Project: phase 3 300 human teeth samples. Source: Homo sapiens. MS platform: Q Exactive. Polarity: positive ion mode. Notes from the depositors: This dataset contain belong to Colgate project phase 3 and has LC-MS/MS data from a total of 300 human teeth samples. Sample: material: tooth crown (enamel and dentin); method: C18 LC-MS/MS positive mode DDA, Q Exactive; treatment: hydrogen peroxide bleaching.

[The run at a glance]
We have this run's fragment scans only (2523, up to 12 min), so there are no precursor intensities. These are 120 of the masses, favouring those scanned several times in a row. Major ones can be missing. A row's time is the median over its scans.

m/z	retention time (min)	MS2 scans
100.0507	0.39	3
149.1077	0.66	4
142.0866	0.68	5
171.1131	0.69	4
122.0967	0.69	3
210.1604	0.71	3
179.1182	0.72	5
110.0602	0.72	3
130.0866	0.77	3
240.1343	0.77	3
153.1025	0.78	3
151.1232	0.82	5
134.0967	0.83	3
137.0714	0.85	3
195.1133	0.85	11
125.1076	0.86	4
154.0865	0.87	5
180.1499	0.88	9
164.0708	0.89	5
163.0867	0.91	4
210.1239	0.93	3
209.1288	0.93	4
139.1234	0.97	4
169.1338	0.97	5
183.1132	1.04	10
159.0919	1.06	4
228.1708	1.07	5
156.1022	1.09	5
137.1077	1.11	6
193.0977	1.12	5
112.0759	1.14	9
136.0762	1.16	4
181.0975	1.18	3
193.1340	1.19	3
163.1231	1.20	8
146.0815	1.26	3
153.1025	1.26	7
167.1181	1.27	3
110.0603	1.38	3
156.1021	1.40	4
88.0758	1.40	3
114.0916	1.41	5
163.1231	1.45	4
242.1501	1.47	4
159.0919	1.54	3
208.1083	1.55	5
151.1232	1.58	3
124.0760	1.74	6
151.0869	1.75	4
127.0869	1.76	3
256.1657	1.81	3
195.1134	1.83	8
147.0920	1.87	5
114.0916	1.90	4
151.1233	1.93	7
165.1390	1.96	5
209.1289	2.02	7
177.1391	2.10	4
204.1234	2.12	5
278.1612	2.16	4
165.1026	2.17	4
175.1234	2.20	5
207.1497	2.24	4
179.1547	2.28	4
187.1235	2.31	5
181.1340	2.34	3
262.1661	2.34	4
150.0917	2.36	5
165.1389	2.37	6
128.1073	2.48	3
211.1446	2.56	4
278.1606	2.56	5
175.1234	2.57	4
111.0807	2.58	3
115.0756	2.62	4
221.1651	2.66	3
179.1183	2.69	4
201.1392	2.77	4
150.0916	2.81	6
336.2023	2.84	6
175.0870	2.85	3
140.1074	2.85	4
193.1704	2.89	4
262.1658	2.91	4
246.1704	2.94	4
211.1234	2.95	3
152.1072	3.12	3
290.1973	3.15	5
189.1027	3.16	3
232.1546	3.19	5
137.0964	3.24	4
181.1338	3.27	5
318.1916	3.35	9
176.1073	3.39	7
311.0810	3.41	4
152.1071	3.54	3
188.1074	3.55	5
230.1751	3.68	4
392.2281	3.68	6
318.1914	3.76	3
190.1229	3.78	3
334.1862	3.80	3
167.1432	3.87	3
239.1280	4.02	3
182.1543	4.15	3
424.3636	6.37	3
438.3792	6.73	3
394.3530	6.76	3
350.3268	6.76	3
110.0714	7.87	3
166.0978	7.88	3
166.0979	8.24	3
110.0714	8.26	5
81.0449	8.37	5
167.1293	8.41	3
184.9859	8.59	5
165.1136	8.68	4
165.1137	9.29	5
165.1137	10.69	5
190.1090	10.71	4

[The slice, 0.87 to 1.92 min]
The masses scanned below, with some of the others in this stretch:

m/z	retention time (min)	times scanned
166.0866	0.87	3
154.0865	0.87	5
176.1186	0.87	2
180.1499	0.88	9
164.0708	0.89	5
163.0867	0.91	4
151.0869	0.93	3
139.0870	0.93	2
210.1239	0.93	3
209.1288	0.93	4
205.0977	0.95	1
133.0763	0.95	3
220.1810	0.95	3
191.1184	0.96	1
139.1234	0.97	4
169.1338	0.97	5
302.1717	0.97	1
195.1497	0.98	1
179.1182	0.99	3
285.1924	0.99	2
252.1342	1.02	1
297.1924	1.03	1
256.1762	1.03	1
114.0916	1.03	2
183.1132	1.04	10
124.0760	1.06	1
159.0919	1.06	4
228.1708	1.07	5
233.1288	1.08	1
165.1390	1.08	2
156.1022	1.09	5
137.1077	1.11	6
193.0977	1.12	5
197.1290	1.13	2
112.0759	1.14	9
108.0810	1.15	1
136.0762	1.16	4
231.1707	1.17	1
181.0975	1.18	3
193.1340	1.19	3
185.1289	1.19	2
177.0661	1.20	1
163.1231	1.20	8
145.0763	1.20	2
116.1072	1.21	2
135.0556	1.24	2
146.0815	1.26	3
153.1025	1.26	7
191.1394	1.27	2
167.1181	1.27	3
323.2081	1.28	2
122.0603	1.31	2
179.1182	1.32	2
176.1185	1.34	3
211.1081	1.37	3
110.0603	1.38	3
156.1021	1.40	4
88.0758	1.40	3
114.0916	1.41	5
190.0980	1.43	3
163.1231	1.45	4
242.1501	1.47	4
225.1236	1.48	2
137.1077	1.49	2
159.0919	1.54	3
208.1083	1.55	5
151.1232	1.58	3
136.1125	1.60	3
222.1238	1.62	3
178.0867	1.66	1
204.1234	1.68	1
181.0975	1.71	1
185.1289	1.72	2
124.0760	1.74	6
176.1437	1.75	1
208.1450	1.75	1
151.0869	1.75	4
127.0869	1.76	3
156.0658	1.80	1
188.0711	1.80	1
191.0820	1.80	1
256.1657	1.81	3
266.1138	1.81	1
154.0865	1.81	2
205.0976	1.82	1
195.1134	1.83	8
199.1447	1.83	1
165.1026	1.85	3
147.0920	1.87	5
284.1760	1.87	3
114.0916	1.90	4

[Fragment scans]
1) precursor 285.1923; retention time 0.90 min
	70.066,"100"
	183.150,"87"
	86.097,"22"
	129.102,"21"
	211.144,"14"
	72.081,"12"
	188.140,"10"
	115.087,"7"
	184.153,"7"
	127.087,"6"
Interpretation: Formula C13H24N4O3, ion [M+H]+. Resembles Melanostatin (C(CC(C)C)(NC(=O)C1CCCN1)C(=O)NCC(N)=O) but not peak for peak; possibly an isomer. Belongs to Organic acids and derivatives / Carboxylic acids and derivatives.
Annotated peaks:
  211.144 = C11H19N2O2+ (C2H6N2O lost)
  188.140 = C8H18N3O2+ (C5H7NO lost)
  183.150 = C10H19N2O+ (C3H6N2O2 lost)
  86.097 = C5H12N+ (C8H13N3O3 lost)
  70.066 = C4H8N+

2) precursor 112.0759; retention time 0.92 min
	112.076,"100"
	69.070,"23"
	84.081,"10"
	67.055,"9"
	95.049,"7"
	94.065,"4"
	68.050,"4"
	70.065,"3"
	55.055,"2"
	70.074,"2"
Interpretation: The ion is C6H10NO+. Confidence 1.00.
Annotated peaks:
  112.076 = C6H10NO+ (precursor)
  95.049 = C6H7O+ (NH3 lost)
  94.065 = C6H8N+ (H2O lost)
  84.081 = C5H10N+ (CO lost)
  70.065 = C4H8N+ (C2H2O lost)
  69.070 = C5H9+ (HNCO lost)
  68.050 = C4H6N+ (C2H4O lost)
  67.055 = C5H7+ (CH3NO lost)
  55.055 = C4H7+ (C2H3NO lost)

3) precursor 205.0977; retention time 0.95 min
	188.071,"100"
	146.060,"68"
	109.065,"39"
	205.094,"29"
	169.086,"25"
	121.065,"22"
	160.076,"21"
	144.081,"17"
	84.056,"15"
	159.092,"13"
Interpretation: The ion is C11H13N2O2+. Confidence 1.00. Class: Indoles and derivatives.
Annotated peaks:
  188.071 = C11H10NO2+ (NH3 lost)
  160.076 = C10H10NO+ (CH3NO lost)
  159.092 = C10H11N2+ (CH2O2 lost)
  146.060 = C9H8NO+ (C2H5NO lost)
  144.081 = C10H10N+ (CH3NO2 lost)
  121.065 = C8H9O+ (C3H4N2O lost)
  109.065 = C7H9O+ (C4H4N2O lost)

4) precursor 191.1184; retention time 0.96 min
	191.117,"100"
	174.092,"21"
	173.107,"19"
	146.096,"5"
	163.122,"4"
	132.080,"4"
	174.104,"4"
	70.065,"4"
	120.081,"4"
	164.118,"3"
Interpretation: The ion is C11H15N2O+. Confidence 0.95.
Annotated peaks:
  191.117 = C11H15N2O+ (precursor)
  174.092 = C11H12NO+ (NH3 lost)
  173.107 = C11H13N2+ (H2O lost)
  146.096 = C10H12N+ (CH3NO lost)
  132.080 = C9H10N+ (C2H5NO lost)
  120.081 = C8H10N+ (C3H5NO lost)
  70.065 = C4H8N+ (C7H7NO lost)

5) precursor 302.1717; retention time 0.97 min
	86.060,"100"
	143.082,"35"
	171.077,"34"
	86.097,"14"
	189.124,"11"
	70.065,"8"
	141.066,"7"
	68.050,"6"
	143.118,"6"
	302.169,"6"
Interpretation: Ion C13H24N3O5+, likely [M+H]+ of C13H23N3O5; structure open. Confidence 0.98. Class: Carboxylic acids and derivatives.
Annotated peaks:
  302.169 = C13H24N3O5+ (precursor)
  189.124 = C8H17N2O3+ (C5H7NO2 lost)
  171.077 = C7H11N2O3+ (C6H13NO2 lost)
  143.118 = C7H15N2O+ (C6H9NO4 lost)
  143.082 = C6H11N2O2+ (C7H13NO3 lost)
  141.066 = C6H9N2O2+ (C7H15NO3 lost)
  86.097 = C5H12N+
  86.060 = C4H8NO+
  70.065 = C4H8N+
  68.050 = C4H6N+
Chance of each structure for C13H23N3O5 [M+H]+:
  CC(C)CC(NC(=O)CNC(=O)C1CC(O)CN1)C(=O)O (in silico), p=0.10
  CCC(C)C(NC(=O)CNC(=O)C1CC(O)CN1)C(=O)O (in silico), p=0.06
  something else, p=0.84

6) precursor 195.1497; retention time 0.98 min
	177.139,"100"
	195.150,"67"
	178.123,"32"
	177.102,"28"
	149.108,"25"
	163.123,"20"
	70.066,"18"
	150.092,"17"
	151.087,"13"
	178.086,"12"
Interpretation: Tentative composition C11H19N2O+. Confidence 0.88.
Annotated peaks:
  195.150 = C11H19N2O+ (precursor)
  178.123 = C11H16NO+ (NH3 lost)
  177.139 = C11H17N2+ (H2O lost)
  163.123 = C10H15N2+ (CH4O lost)
  151.087 = C8H11N2O+ (C3H8 lost)
  150.092 = C9H12NO+ (C2H7N lost)
  149.108 = C9H13N2+ (C2H6O lost)
  70.066 = C4H8N+ (C7H11NO lost)

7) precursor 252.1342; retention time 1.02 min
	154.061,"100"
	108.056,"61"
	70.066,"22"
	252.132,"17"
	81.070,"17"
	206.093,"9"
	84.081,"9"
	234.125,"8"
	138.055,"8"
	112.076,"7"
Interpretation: Ion C12H18N3O3+, likely [M+H]+ of C12H17N3O3; structure open. Confidence 0.87.
Annotated peaks:
  234.125 = C12H16N3O2+ (H2O lost)
  206.093 = C10H12N3O2+ (C2H6O lost)
  154.061 = C6H8N3O2+ (C6H10O lost)
  138.055 = C7H8NO2+ (C5H10N2O lost)
  112.076 = C6H10NO+ (C6H8N2O2 lost)
  108.056 = C5H6N3+ (C7H12O3 lost)
  84.081 = C5H10N+ (C7H8N2O3 lost)
  81.070 = C6H9+ (C6H9N3O3 lost)
  70.066 = C4H8N+ (C8H10N2O3 lost)

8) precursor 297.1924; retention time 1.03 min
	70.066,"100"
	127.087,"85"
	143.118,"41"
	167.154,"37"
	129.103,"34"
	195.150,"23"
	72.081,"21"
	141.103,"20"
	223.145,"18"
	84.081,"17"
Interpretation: Ion C14H25N4O3+, likely [M+H]+ of C14H24N4O3; structure open. Confidence 0.97. Class: Carboxylic acids and derivatives.
Annotated peaks:
  223.145 = C12H19N2O2+ (C2H6N2O lost)
  195.150 = C11H19N2O+ (C3H6N2O2 lost)
  167.154 = C10H19N2+ (C4H6N2O3 lost)
  143.118 = C7H15N2O+ (C7H10N2O2 lost)
  141.103 = C7H13N2O+ (C7H12N2O2 lost)
  129.103 = C6H13N2O+ (C8H12N2O2 lost)
  127.087 = C6H11N2O+ (C8H14N2O2 lost)
  84.081 = C5H10N+
  72.081 = C4H10N+
  70.066 = C4H8N+

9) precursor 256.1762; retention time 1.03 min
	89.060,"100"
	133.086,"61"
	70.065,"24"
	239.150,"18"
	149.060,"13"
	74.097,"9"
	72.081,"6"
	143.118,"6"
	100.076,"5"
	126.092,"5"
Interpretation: The ion is C10H26NO6+. Confidence 0.99. Class: Organooxygen compounds.
Annotated peaks:
  239.150 = C10H23O6+ (NH3 lost)
  133.086 = C6H13O3+
  89.060 = C4H9O2+

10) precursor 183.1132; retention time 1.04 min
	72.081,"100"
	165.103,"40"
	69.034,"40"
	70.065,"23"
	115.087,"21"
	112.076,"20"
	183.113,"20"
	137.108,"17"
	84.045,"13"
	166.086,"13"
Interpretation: The ion is C9H15N2O2+. Confidence 0.99.
Annotated peaks:
  183.113 = C9H15N2O2+ (precursor)
  166.086 = C9H12NO2+ (NH3 lost)
  165.103 = C9H13N2O+ (H2O lost)
  137.108 = C8H13N2+ (CH2O2 lost)
  115.087 = C5H11N2O+ (C4H4O lost)
  112.076 = C6H10NO+ (C3H5NO lost)
  84.045 = C4H6NO+ (C5H9NO lost)
  72.081 = C4H10N+ (C5H5NO2 lost)
  70.065 = C4H8N+ (C5H7NO2 lost)
  69.034 = C4H5O+ (C5H10N2O lost)

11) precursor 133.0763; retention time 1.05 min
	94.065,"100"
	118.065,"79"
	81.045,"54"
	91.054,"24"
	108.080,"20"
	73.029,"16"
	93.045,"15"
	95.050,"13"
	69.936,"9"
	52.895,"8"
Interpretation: Tentative composition C8H9N2+. Confidence 0.78.
Annotated peaks:
  94.065 = C6H8N+ (C2HN lost)
  93.045 = C5H5N2+ (C3H4 lost)
  91.054 = C7H7+ (CH2N2 lost)
  81.045 = C4H5N2+ (C4H4 lost)

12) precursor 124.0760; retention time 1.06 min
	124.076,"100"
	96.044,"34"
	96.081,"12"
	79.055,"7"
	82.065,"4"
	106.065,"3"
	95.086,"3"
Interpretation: The ion is C7H10NO+. Confidence 0.99.
Annotated peaks:
  124.076 = C7H10NO+ (precursor)
  106.065 = C7H8N+ (H2O lost)
  96.081 = C6H10N+ (CO lost)
  96.044 = C5H6NO+ (C2H4 lost)
  82.065 = C5H8N+ (C2H2O lost)
  79.055 = C6H7+ (CH3NO lost)

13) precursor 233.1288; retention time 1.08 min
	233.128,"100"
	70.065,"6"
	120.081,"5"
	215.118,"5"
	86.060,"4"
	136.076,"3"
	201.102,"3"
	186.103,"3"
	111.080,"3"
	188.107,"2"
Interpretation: The ion is C13H17N2O2+. Confidence 0.96. Class: Carboxylic acids and derivatives.
Annotated peaks:
  233.128 = C13H17N2O2+ (precursor)
  215.118 = C13H15N2O+ (H2O lost)
  201.102 = C12H13N2O+ (CH4O lost)
  188.107 = C12H14NO+ (CH3NO lost)
  136.076 = C8H10NO+ (C5H7NO lost)
  120.081 = C8H10N+ (C5H7NO2 lost)
  111.080 = C7H11O+ (C6H6N2O lost)
  86.060 = C4H8NO+ (C9H9NO lost)
  70.065 = C4H8N+ (C9H9NO2 lost)

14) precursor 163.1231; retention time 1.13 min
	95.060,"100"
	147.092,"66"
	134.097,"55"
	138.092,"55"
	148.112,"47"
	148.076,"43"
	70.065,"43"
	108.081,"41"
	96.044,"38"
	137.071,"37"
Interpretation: The ion is C10H15N2+. Confidence 0.97.
Annotated peaks:
  147.092 = C9H11N2+ (CH4 lost)
  134.097 = C9H12N+ (CH3N lost)
  108.081 = C7H10N+ (C3H5N lost)
  95.060 = C5H7N2+ (C5H8 lost)
  70.065 = C4H8N+ (C6H7N lost)

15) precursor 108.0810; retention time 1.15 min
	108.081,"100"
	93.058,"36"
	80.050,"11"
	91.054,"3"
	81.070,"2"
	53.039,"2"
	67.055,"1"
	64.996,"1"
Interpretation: The ion is C7H10N+. Confidence 1.00.
Annotated peaks:
  108.081 = C7H10N+ (precursor)
  93.058 = C6H7N+•
  91.054 = C7H7+ (NH3 lost)
  81.070 = C6H9+ (HCN lost)
  80.050 = C5H6N+ (C2H4 lost)
  53.039 = C4H5+ (C3H5N lost)

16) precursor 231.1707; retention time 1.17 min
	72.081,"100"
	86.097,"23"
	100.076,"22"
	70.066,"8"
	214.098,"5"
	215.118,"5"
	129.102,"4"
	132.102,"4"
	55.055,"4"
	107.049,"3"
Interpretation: Ion C11H23N2O3+, likely [M+H]+ of C11H22N2O3; structure open. Confidence 0.95. Class: Carboxylic acids and derivatives.
Annotated peaks:
  132.102 = C6H14NO2+ (C5H9NO lost)
  129.102 = C6H13N2O+ (C5H10O2 lost)
  100.076 = C5H10NO+ (C6H13NO2 lost)
  86.097 = C5H12N+ (C6H11NO3 lost)
  72.081 = C4H10N+ (C7H13NO3 lost)
  70.066 = C4H8N+ (C7H15NO3 lost)
  55.055 = C4H7+ (C7H16N2O3 lost)
Chance of each structure for C11H22N2O3 [M+H]+:
  Valylleucine, CC(C)CC(NC(=O)C(N)C(C)C)C(=O)O, p=0.08
  ValylIsoleucine, CCC(C)C(NC(=O)C(N)C(C)C)C(=O)O, p=0.05
  something else, p=0.87

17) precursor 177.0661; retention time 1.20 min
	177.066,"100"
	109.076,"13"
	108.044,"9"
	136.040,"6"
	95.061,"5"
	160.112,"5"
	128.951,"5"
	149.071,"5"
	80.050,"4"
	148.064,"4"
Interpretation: The ion is C9H9N2O2+. Confidence 0.99.
Annotated peaks:
  177.066 = C9H9N2O2+ (precursor)
  149.071 = C8H9N2O+ (CO lost)
  148.064 = C8H8N2O+•
  136.040 = C7H6NO2+ (C2H3N lost)
  108.044 = C6H6NO+ (C3H3NO lost)
  95.061 = C5H7N2+ (C4H2O2 lost)
  80.050 = C5H6N+ (C4H3NO2 lost)

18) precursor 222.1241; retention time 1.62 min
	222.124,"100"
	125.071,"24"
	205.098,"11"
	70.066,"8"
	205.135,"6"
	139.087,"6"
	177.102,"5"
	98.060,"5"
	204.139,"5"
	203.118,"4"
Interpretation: Ion C11H16N3O2+, likely [M+H]+ of C11H15N3O2; structure open. Confidence 0.88.
Annotated peaks:
  222.124 = C11H16N3O2+ (precursor)
  205.098 = C11H13N2O2+ (NH3 lost)
  177.102 = C10H13N2O+ (CH3NO lost)
  139.087 = C7H11N2O+ (C4H5NO lost)
  125.071 = C6H9N2O+ (C5H7NO lost)
  98.060 = C5H8NO+ (C6H8N2O lost)
  70.066 = C4H8N+ (C7H8N2O2 lost)

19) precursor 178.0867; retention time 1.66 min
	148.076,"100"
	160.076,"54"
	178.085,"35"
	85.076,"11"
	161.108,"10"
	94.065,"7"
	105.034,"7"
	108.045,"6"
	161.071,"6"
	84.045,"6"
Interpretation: The ion is C10H12NO2+. Confidence 1.00.
Annotated peaks:
  178.085 = C10H12NO2+ (precursor)
  160.076 = C10H10NO+ (H2O lost)
  148.076 = C9H10NO+ (CH2O lost)
  108.045 = C6H6NO+ (C4H6O lost)
  105.034 = C7H5O+ (C3H7NO lost)
  94.065 = C6H8N+ (C4H4O2 lost)
  84.045 = C4H6NO+ (C6H6O lost)

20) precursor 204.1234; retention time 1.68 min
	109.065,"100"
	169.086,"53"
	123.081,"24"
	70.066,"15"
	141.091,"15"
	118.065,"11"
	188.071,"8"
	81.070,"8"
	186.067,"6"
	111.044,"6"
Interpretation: Ion C9H18NO4+, likely [M+NH4]+ of C9H14O4; structure open. Confidence 0.95.
Annotated peaks:
  169.086 = C9H13O3+ (H2O + NH3 lost)
  141.091 = C8H13O2+ (CH5NO2 lost)
  123.081 = C8H11O+
  111.044 = C6H7O2+
  109.065 = C7H9O+
  81.070 = C6H9+ (C3H9NO4 lost)
Chance of each structure for C9H14O4 [M+NH4]+:
  3-(2,2-dimethyl-5-oxooxolan-3-yl)propanoic acid, CC1(C)OC(=O)CC1CCC(=O)O, p=0.06
  3-hydroxy-5,5-dimethyl-3-(2-oxopropyl)oxolan-2-one, CC(=O)CC1(O)CC(C)(C)OC1=O, p=0.04
  something else, p=0.90

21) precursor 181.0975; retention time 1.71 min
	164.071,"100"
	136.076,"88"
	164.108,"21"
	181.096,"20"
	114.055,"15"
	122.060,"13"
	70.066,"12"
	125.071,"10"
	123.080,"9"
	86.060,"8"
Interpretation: The ion is C9H13N2O2+. Confidence 1.00.
Annotated peaks:
  181.096 = C9H13N2O2+ (precursor)
  164.071 = C9H10NO2+ (NH3 lost)
  136.076 = C8H10NO+ (CH3NO lost)
  125.071 = C6H9N2O+ (C3H4O lost)
  123.080 = C8H11O+ (CH2N2O lost)
  122.060 = C7H8NO+ (C2H5NO lost)
  114.055 = C5H8NO2+ (C4H5N lost)
  86.060 = C4H8NO+ (C5H5NO lost)
  70.066 = C4H8N+ (C5H5NO2 lost)

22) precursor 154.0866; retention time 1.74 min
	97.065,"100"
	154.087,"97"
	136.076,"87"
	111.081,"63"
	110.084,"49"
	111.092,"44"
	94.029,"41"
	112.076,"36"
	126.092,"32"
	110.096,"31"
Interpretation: The ion is C8H12NO2+. Confidence 1.00.
Annotated peaks:
  154.087 = C8H12NO2+ (precursor)
  136.076 = C8H10NO+ (H2O lost)
  126.092 = C7H12NO+ (CO lost)
  112.076 = C6H10NO+ (C2H2O lost)
  111.081 = C7H11O+ (HNCO lost)
  110.096 = C7H12N+ (CO2 lost)
  97.065 = C6H9O+ (C2H3NO lost)
  94.029 = C5H4NO+ (C3H8O lost)

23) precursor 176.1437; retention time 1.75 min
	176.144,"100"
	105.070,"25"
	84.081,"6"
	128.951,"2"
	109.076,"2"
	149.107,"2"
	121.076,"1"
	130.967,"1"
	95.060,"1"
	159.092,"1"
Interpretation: The ion is C12H18N+. Confidence 1.00.
Annotated peaks:
  176.144 = C12H18N+ (precursor)
  105.070 = C8H9+ (C4H9N lost)
  84.081 = C5H10N+ (C7H8 lost)

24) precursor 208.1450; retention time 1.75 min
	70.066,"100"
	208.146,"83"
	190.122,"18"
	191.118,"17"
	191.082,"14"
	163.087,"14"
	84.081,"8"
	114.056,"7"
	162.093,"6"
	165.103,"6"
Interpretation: The ion is C11H18N3O+. Confidence 0.93.
Annotated peaks:
  208.146 = C11H18N3O+ (precursor)
  191.118 = C11H15N2O+ (NH3 lost)
  165.103 = C9H13N2O+ (C2H5N lost)
  163.087 = C9H11N2O+ (C2H7N lost)
  162.093 = C10H12NO+ (CH6N2 lost)
  84.081 = C5H10N+ (C6H8N2O lost)
  70.066 = C4H8N+ (C7H10N2O lost)

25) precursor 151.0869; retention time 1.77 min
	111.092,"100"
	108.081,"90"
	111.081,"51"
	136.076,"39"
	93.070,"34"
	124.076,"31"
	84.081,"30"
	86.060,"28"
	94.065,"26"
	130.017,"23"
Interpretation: The ion is C8H11N2O+. Confidence 0.97.
Annotated peaks:
  124.076 = C7H10NO+ (HCN lost)
  111.081 = C7H11O+ (CN2 lost)
  108.081 = C7H10N+ (HNCO lost)
  94.065 = C6H8N+ (C2H3NO lost)
  93.070 = C7H9+ (CH2N2O lost)
  86.060 = C4H8NO+ (C4H3N lost)
  84.081 = C5H10N+ (C3HNO lost)
Chance of each structure for C8H12N2O2 [M+H-H2O]+:
  Hexamethylene diisocyanate, O=C=NCCCCCCN=C=O, p=0.13
  something else, p=0.87

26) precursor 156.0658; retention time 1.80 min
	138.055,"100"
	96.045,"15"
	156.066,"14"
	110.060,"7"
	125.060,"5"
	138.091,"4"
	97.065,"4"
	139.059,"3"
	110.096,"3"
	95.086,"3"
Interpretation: Ion C7H10NO3+, likely [M+H]+ of C7H9NO3; structure open. Confidence 0.97.
Annotated peaks:
  156.066 = C7H10NO3+ (precursor)
  138.055 = C7H8NO2+ (H2O lost)
  110.060 = C6H8NO+ (CH2O2 lost)
  96.045 = C5H6NO+ (C2H4O2 lost)
Chance of each structure for C7H9NO3 [M+H]+:
  3-(5-oxo-1,2-dihydropyrrol-4-yl)propanoic acid, O=C(O)CCC1=CCNC1=O, p=0.21
  3-(5-methyl-1,3-oxazol-4-yl)propanoic acid, Cc1ocnc1CCC(=O)O, p=0.05
  something else, p=0.74

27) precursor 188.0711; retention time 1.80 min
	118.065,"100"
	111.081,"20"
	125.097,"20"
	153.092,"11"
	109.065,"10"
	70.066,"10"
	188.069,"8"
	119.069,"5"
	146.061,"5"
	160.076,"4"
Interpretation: The ion is C11H10NO2+. Confidence 0.93.
Annotated peaks:
  160.076 = C10H10NO+ (CO lost)
  146.061 = C9H8NO+ (C2H2O lost)
  118.065 = C8H8N+ (C3H2O2 lost)

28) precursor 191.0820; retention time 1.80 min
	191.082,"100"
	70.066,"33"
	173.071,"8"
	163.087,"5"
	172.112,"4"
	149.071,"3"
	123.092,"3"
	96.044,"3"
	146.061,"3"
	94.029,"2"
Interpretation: The ion is C10H11N2O2+. Confidence 0.96.
Annotated peaks:
  191.082 = C10H11N2O2+ (precursor)
  173.071 = C10H9N2O+ (H2O lost)
  163.087 = C9H11N2O+ (CO lost)
  149.071 = C8H9N2O+ (C2H2O lost)
  146.061 = C9H8NO+ (CH3NO lost)
  96.044 = C5H6NO+ (C5H5NO lost)
  94.029 = C5H4NO+ (C5H7NO lost)
  70.066 = C4H8N+ (C6H3NO2 lost)

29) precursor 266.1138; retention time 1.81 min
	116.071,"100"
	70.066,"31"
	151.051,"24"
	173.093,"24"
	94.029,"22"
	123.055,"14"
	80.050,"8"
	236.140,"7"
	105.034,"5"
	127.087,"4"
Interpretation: Ion C12H16N3O4+, likely [M+H]+ of C12H15N3O4; structure open. Confidence 0.98. Class: Carboxylic acids and derivatives.
Annotated peaks:
  173.093 = C7H13N2O3+ (C5H3NO lost)
  151.051 = C7H7N2O2+ (C5H9NO2 lost)
  123.055 = C6H7N2O+ (C6H9NO3 lost)
  116.071 = C5H10NO2+ (C7H6N2O2 lost)
  105.034 = C7H5O+ (C5H11N3O3 lost)
  94.029 = C5H4NO+ (C7H12N2O3 lost)
  80.050 = C5H6N+ (C7H10N2O4 lost)
  70.066 = C4H8N+ (C8H8N2O4 lost)
Chance of each structure for C12H15N3O4 [M+H]+:
  O=C(NCC(=O)N1CCCC1C(=O)O)c1ccc[nH]1 (in silico), p=0.21
  something else, p=0.79

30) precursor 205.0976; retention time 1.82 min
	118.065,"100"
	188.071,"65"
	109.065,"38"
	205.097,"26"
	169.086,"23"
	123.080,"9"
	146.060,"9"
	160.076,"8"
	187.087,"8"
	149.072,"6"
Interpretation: The ion is C11H13N2O2+. Confidence 1.00.
Annotated peaks:
  205.097 = C11H13N2O2+ (precursor)
  188.071 = C11H10NO2+ (NH3 lost)
  187.087 = C11H11N2O+ (H2O lost)
  160.076 = C10H10NO+ (CH3NO lost)
  149.072 = C8H9N2O+ (C3H4O lost)
  146.060 = C9H8NO+ (C2H5NO lost)
  123.080 = C8H11O+ (C3H2N2O lost)
  118.065 = C8H8N+ (C3H5NO2 lost)
  109.065 = C7H9O+ (C4H4N2O lost)

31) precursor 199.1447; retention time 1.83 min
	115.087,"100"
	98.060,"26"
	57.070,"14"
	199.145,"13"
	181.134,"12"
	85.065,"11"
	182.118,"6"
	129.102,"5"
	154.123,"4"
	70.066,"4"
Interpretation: The ion is C10H19N2O2+. Confidence 0.98.
Annotated peaks:
  199.145 = C10H19N2O2+ (precursor)
  182.118 = C10H16NO2+ (NH3 lost)
  181.134 = C10H17N2O+ (H2O lost)
  129.102 = C6H13N2O+ (C4H6O lost)
  115.087 = C5H11N2O+ (C5H8O lost)
  98.060 = C5H8NO+ (C5H11NO lost)
  85.065 = C5H9O+ (C5H10N2O lost)
  57.070 = C4H9+ (C6H10N2O2 lost)

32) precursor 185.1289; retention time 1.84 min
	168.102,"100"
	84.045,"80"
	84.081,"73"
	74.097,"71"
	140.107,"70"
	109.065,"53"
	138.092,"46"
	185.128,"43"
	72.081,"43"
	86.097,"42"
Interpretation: The ion is C9H17N2O2+. Confidence 0.97.
Annotated peaks:
  185.128 = C9H17N2O2+ (precursor)
  168.102 = C9H14NO2+ (NH3 lost)
  140.107 = C8H14NO+ (CH3NO lost)
  138.092 = C8H12NO+ (CH5NO lost)
  109.065 = C7H9O+ (C2H8N2O lost)
  86.097 = C5H12N+ (C4H5NO2 lost)
  84.081 = C5H10N+ (C4H7NO2 lost)
  84.045 = C4H6NO+ (C5H11NO lost)
  74.097 = C4H12N+ (C5H5NO2 lost)
  72.081 = C4H10N+ (C5H7NO2 lost)

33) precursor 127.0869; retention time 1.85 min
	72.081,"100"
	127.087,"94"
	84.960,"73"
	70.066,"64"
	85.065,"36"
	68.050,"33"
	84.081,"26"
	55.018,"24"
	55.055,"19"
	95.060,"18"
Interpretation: The ion is C6H11N2O+. Confidence 0.96.
Annotated peaks:
  127.087 = C6H11N2O+ (precursor)
  95.060 = C5H7N2+ (CH4O lost)
  85.065 = C5H9O+ (CH2N2 lost)
  84.081 = C5H10N+ (HNCO lost)
  72.081 = C4H10N+ (C2HNO lost)
  70.066 = C4H8N+ (C2H3NO lost)
  68.050 = C4H6N+ (C2H5NO lost)
  55.055 = C4H7+ (C2H4N2O lost)
  55.018 = C3H3O+ (C3H8N2 lost)

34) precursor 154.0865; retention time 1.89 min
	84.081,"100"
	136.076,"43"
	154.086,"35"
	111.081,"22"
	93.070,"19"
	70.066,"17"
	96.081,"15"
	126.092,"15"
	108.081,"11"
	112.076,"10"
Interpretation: The ion is C8H12NO2+. Confidence 1.00.
Annotated peaks:
  154.086 = C8H12NO2+ (precursor)
  136.076 = C8H10NO+ (H2O lost)
  126.092 = C7H12NO+ (CO lost)
  112.076 = C6H10NO+ (C2H2O lost)
  111.081 = C7H11O+ (HNCO lost)
  108.081 = C7H10N+ (CH2O2 lost)
  96.081 = C6H10N+ (C2H2O2 lost)
  93.070 = C7H9+ (CH3NO2 lost)
  84.081 = C5H10N+ (C3H2O2 lost)
  70.066 = C4H8N+ (C4H4O2 lost)

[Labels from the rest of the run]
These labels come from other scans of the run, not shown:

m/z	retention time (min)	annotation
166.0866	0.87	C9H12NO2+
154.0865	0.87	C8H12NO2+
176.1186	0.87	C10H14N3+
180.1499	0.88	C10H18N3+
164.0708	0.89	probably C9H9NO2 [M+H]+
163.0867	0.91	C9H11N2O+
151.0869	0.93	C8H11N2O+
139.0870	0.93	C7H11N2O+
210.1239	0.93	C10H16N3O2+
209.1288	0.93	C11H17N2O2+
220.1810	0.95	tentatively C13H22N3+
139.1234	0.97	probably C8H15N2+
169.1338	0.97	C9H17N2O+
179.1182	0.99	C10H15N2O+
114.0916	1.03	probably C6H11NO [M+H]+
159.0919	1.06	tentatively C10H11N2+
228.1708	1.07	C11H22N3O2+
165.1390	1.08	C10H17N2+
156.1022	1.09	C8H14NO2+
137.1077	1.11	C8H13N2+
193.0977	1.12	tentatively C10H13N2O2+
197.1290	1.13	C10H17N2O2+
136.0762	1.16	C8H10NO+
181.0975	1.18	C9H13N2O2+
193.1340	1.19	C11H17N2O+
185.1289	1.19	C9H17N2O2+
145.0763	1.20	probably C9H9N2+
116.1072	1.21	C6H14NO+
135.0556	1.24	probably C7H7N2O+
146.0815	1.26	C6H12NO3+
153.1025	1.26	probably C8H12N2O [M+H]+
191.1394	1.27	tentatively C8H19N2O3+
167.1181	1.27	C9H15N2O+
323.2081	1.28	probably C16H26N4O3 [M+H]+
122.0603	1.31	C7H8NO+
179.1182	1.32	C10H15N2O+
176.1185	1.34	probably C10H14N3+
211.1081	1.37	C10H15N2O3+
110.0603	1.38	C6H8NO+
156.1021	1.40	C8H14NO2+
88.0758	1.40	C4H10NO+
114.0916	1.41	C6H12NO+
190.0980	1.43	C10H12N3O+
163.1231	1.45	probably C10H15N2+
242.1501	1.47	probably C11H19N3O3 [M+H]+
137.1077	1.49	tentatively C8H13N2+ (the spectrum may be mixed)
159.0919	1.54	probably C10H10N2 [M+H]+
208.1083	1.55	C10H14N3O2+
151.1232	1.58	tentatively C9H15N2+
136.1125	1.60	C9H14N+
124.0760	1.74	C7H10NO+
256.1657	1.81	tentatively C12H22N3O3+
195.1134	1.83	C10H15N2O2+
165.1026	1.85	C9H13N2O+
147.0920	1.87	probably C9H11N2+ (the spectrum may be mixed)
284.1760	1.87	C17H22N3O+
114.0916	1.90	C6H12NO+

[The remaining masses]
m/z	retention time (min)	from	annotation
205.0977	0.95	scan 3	C11H13N2O2+
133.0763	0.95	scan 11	tentatively C8H9N2+
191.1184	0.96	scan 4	C11H15N2O+
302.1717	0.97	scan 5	probably C13H23N3O5 [M+H]+
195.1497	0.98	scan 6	tentatively C11H19N2O+
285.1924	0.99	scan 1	tentatively Melanostatin or an isomer, C13H24N4O3 [M+H]+
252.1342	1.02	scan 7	probably C12H17N3O3 [M+H]+
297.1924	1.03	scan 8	probably C14H24N4O3 [M+H]+
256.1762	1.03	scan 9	C10H26NO6+
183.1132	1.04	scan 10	C9H15N2O2+
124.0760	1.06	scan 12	C7H10NO+
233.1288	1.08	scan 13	C13H17N2O2+
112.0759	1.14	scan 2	C6H10NO+
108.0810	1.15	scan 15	C7H10N+
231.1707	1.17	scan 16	probably C11H22N2O3 [M+H]+
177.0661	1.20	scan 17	C9H9N2O2+
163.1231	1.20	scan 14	C10H15N2+
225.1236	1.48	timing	probably [M+H-NH3]+ of the molecule that gives 242.1501 (C11H19N3O3)
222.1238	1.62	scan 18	probably C11H15N3O2 [M+H]+
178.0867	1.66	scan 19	C10H12NO2+
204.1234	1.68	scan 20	probably C9H14O4 [M+NH4]+
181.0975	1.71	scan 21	C9H13N2O2+
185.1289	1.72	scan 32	C9H17N2O2+
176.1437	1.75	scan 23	C12H18N+
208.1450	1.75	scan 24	C11H18N3O+
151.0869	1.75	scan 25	C8H11N2O+
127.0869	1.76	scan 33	C6H11N2O+
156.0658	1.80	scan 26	probably C7H9NO3 [M+H]+
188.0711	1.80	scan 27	C11H10NO2+
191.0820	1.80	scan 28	C10H11N2O2+
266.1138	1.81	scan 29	probably C12H15N3O4 [M+H]+
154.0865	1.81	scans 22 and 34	C8H12NO2+
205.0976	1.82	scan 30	C11H13N2O2+
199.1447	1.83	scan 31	C10H19N2O2+

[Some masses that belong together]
- At 1.47 min, 2 masses probably come from one molecule, C11H19N3O3: 242.1501 [M+H]+ and 225.1236 [M+H-NH3]+.